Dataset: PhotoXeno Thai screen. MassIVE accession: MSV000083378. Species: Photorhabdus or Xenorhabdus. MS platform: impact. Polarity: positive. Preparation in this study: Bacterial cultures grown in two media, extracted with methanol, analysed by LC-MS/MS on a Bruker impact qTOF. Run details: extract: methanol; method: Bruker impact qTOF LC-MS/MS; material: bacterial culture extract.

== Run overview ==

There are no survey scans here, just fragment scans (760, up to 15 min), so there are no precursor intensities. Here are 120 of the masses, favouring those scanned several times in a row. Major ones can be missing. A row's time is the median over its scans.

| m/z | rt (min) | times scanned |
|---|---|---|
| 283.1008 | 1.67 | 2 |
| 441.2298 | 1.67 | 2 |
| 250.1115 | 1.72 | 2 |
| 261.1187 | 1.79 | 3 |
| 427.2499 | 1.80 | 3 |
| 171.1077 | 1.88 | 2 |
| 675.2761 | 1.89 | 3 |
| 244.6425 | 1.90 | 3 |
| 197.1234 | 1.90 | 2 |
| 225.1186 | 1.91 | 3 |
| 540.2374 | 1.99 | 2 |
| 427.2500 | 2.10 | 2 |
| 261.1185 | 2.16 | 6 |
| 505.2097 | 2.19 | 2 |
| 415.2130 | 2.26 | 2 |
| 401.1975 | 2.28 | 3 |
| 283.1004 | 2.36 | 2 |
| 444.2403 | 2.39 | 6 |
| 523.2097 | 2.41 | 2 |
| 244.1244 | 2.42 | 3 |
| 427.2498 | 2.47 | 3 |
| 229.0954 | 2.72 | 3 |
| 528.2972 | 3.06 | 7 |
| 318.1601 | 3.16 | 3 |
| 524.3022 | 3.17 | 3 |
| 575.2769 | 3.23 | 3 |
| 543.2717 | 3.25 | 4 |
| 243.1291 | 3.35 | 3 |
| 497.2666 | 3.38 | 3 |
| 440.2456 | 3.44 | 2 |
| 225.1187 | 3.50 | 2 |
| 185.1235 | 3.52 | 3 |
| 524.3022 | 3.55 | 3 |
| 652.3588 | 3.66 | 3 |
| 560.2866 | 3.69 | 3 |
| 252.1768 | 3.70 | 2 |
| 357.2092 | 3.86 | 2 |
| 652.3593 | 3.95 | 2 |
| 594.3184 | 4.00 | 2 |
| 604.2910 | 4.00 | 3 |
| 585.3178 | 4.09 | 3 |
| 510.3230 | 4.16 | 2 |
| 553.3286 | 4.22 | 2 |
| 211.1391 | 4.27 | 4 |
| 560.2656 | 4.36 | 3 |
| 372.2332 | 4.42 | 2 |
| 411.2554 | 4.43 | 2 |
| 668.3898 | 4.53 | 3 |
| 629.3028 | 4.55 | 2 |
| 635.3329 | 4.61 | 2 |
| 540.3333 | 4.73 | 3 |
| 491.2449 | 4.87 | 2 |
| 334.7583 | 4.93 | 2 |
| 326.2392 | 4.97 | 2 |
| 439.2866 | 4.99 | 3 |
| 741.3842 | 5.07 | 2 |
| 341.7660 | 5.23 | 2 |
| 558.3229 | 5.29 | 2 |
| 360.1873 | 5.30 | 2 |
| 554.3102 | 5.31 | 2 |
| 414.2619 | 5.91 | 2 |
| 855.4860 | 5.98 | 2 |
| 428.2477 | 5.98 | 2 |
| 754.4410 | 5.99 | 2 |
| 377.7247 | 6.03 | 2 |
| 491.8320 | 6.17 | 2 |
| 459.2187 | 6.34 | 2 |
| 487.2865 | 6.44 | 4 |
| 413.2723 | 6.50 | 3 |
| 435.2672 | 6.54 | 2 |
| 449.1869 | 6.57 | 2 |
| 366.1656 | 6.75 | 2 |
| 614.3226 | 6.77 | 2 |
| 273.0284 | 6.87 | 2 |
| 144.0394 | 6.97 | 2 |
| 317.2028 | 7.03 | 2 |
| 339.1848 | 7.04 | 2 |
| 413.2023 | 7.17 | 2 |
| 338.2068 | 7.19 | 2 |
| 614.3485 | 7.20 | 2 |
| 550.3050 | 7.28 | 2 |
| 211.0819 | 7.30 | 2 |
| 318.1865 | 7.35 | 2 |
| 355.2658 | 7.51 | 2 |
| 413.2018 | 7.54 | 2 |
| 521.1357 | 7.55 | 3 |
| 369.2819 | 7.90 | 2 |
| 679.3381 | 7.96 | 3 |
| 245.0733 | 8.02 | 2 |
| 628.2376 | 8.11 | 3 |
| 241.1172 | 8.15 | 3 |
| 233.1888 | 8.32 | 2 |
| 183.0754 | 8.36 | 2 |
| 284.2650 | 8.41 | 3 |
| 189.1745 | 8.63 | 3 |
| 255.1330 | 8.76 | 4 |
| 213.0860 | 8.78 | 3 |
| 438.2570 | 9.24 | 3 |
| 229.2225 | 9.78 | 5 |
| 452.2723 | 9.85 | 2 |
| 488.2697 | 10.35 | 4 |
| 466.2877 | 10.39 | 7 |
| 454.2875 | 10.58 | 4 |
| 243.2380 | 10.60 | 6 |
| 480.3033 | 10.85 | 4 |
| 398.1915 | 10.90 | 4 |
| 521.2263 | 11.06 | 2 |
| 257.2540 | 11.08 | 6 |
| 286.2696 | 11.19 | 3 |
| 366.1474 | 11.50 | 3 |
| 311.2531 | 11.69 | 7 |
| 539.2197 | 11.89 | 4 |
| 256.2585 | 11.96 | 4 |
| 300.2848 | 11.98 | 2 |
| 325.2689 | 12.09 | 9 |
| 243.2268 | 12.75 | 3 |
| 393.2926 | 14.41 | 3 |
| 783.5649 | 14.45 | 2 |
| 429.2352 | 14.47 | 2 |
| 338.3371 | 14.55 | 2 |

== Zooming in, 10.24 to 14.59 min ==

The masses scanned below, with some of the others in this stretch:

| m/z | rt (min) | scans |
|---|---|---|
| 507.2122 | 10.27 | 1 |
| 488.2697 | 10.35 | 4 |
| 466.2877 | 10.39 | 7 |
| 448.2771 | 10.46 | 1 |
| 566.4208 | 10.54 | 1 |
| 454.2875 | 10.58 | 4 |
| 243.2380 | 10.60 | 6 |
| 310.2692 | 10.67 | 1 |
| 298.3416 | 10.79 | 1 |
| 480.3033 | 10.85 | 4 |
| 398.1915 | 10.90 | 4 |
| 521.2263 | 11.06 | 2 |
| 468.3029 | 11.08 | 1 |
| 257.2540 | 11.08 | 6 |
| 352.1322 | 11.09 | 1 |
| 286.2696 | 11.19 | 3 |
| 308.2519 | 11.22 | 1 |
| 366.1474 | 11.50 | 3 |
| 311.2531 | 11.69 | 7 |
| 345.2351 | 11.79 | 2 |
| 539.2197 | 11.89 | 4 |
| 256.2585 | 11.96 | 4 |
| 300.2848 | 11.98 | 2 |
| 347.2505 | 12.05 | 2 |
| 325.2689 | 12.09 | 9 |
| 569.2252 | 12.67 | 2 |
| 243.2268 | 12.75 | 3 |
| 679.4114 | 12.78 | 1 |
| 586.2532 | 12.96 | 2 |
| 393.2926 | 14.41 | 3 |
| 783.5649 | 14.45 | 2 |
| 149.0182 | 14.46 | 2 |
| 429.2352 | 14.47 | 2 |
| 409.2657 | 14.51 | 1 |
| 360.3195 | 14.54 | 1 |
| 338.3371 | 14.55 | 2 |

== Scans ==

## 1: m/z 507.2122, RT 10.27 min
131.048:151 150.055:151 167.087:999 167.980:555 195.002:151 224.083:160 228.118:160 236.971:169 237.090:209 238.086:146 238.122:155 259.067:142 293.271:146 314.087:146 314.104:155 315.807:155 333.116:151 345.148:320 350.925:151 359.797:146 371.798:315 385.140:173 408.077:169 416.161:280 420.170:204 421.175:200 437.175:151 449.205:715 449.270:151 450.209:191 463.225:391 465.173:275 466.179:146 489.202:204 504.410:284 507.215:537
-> Tentative formulas, best first: C25H35N2O7S+ 0.14. Precursor loses H2O to 489.202, CO2 to 463.225.

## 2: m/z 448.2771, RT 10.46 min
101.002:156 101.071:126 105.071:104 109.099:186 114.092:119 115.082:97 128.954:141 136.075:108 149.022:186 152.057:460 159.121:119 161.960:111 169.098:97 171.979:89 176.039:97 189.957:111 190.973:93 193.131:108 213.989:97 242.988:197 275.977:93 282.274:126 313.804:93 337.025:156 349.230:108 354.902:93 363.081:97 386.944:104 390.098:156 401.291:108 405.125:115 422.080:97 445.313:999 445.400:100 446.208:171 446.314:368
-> Best ion formula, uncertain: C22H43NO6P+. This ion alone may not settle the call. Much of the strong signal is not assigned to this ion.

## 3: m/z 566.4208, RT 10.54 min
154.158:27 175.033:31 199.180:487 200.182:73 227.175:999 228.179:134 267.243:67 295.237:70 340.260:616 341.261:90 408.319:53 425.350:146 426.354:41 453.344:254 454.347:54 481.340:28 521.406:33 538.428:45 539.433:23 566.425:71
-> Ion C30H56N5O5+, likely [M+H]+ of C30H55N5O5; structure open. Likely class: Carboxylic acids and derivatives.
Candidates for C30H55N5O5 [M+H]+, with the chance of each:
CC(C)CC1NC(=O)C(CC(C)C)NC(=O)C(CC(C)C)NC(=O)C(CC(C)C)NC(=O)C(CC(C)C)NC1=O, p=19%
Viscumamide, CCC(C)C1NC(=O)C(CC(C)C)NC(=O)C(C(C)CC)NC(=O)C(CC(C)C)NC(=O)C(CC(C)C)NC1=O, p=13%
Clavatustide C, CCC(C)C1NC(=O)C(CC(C)C)NC(=O)C(CC(C)C)NC(=O)C(CC(C)C)NC(=O)C(C(C)CC)NC1=O, p=7%
Cyclo-(L-Ile-Leu-Leu-Leu-Leu), CCC(C)C1NC(=O)C(CC(C)C)NC(=O)C(CC(C)C)NC(=O)C(CC(C)C)NC(=O)C(CC(C)C)NC1=O, p=7%
not listed, p=54%

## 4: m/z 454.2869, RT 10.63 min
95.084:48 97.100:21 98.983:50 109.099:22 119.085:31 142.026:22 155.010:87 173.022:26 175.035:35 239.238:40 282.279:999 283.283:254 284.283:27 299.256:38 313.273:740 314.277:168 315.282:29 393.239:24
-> Probably LPE 16:0, C21H44NO7P, as [M+H]+.

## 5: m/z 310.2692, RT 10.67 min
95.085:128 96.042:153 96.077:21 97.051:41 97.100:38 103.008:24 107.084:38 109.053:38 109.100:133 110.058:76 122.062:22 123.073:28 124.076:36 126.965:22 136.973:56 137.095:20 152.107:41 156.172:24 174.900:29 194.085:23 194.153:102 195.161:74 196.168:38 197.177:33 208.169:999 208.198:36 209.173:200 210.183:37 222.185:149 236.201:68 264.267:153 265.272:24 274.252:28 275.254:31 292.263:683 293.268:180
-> Best ion formula, uncertain: C19H36NO2+. This scan alone may not settle the call.

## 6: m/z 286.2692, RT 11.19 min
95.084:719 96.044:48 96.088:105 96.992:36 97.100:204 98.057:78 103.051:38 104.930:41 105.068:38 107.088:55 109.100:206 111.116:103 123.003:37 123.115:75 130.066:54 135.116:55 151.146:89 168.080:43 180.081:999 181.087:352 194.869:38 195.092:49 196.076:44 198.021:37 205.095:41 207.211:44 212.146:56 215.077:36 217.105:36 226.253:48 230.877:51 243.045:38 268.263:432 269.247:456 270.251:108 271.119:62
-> Best ion formula, uncertain: C17H36NO2+.

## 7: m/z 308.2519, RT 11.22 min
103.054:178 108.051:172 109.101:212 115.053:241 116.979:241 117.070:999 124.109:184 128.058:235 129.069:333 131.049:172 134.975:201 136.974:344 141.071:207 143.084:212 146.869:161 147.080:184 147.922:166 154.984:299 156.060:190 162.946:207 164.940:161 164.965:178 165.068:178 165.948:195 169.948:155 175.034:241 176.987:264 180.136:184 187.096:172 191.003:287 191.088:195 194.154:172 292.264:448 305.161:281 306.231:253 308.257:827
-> Composition C17H35NNaO2+; not identified further. This ion alone may not settle the call. Much of the strong signal is not assigned to this ion.

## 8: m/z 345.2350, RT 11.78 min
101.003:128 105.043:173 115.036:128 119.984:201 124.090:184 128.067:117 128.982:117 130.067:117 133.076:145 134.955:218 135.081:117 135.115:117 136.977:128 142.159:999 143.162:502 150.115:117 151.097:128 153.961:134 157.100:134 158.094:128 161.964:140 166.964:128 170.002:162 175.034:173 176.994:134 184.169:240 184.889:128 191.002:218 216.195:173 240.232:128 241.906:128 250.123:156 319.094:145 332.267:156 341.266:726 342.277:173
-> Precursor loses C5H7NO3 to 216.195, C8H13NO5 to 142.159. Low-mass fragments fit 142.159 C9H20N+.

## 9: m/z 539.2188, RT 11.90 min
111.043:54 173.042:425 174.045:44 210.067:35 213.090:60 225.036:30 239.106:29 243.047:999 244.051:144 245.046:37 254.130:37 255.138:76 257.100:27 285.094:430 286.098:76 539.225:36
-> Best ion formula, uncertain: C34H35O4S+.

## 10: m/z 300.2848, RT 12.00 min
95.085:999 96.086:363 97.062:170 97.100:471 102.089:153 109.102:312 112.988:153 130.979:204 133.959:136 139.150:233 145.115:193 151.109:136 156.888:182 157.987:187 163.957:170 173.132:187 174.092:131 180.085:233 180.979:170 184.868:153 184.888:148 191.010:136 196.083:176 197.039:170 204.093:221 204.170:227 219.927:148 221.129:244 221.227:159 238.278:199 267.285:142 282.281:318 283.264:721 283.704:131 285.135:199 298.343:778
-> Composition C18H38NO2+; not identified further. This scan alone may not settle the call. Much of the strong signal is not assigned to this ion.

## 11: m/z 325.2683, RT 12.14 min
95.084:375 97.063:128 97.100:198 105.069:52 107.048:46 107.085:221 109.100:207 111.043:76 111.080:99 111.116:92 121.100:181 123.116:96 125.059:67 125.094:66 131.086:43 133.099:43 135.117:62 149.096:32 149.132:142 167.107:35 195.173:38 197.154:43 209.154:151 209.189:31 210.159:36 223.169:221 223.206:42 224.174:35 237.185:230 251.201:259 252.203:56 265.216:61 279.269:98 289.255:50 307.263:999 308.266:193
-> Best ion formula, uncertain: C20H37O3+.

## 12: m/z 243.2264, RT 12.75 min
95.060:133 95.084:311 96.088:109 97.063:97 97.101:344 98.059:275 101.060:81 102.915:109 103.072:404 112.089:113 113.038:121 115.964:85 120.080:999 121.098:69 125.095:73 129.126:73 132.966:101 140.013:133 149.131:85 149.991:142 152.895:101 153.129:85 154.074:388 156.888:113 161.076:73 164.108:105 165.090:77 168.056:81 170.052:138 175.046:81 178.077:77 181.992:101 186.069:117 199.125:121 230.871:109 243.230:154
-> No annotation.

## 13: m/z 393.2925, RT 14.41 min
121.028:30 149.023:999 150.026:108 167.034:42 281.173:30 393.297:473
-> Ion C22H42NaO4+, likely [M+Na]+ of C22H42O4; structure open.

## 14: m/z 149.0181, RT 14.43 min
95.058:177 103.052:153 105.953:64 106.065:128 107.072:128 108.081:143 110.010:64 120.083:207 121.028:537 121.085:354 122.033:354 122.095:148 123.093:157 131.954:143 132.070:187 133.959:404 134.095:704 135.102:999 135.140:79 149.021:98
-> No annotation.

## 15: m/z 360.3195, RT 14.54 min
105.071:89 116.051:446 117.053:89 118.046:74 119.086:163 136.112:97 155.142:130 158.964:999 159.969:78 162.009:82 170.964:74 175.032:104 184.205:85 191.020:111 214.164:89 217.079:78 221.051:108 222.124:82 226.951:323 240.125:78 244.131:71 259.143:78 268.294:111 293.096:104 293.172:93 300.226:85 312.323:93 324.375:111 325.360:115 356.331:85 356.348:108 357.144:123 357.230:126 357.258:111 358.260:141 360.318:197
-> Composition C22H43NNaO+; not identified further. This ion alone may not settle the call. Much of the strong signal is not assigned to this ion.

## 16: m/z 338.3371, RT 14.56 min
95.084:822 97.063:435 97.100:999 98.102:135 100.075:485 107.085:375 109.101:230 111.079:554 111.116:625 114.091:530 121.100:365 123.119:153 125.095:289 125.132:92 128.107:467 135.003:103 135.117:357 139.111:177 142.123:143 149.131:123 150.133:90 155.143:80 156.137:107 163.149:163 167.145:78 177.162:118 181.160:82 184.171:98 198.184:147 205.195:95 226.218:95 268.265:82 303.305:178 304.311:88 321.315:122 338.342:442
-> Tentatively the lipid FA 22:1 amide (C22H43NO, [M+H]+).

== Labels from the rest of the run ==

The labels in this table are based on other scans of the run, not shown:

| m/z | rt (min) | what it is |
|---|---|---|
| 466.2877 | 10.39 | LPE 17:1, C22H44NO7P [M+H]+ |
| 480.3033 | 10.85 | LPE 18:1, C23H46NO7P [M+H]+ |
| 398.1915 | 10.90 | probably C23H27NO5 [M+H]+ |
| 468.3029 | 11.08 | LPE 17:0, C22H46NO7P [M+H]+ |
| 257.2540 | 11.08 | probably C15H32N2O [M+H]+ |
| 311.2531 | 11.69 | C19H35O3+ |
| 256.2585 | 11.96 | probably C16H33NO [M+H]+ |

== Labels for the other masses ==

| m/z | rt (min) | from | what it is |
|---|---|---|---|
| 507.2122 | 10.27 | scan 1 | not assigned |
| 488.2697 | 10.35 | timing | probably [M+Na]+ of the molecule that gives 466.2877 (LPE 17:1) |
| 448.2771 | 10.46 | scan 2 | tentatively C22H43NO6P+ (the spectrum may be mixed) |
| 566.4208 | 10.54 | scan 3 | probably C30H55N5O5 [M+H]+ |
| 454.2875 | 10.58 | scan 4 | likely LPE 16:0, C21H44NO7P [M+H]+ |
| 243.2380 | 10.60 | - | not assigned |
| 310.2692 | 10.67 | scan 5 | tentatively C19H36NO2+ |
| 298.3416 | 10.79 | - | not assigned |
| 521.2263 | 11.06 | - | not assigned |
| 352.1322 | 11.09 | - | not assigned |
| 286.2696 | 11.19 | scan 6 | tentatively C17H36NO2+ |
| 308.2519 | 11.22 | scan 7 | probably C17H35NNaO2+ (the spectrum may be mixed) |
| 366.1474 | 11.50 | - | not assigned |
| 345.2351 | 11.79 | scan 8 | not assigned |
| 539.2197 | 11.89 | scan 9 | tentatively C34H35O4S+ |
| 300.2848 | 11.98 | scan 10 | probably C18H38NO2+ (the spectrum may be mixed) |
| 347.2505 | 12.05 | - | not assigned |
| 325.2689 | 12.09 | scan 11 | tentatively C20H37O3+ |
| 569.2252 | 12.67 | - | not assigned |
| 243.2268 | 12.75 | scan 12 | not assigned |
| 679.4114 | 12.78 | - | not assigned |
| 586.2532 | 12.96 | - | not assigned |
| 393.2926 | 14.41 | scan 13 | probably C22H42O4 [M+Na]+ |
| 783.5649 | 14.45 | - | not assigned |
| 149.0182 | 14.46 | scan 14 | not assigned |
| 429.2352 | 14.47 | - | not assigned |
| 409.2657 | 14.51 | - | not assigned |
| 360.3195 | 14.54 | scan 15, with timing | probably [M+Na]+ of the molecule that gives 338.3371 (tentatively FA 22:1 amide), usually a lab contaminant |
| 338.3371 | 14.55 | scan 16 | tentatively FA 22:1 amide, C22H43NO [M+H]+, usually a lab contaminant |

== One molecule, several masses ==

- At 10.39 min, 2 masses probably come from one molecule, LPE 17:1 (C22H44NO7P): 466.2877 [M+H]+ and 488.2697 [M+Na]+.
- At 14.55 min, 2 masses probably come from one molecule, tentatively FA 22:1 amide (C22H43NO), usually a lab contaminant: 338.3371 [M+H]+ and 360.3195 [M+Na]+.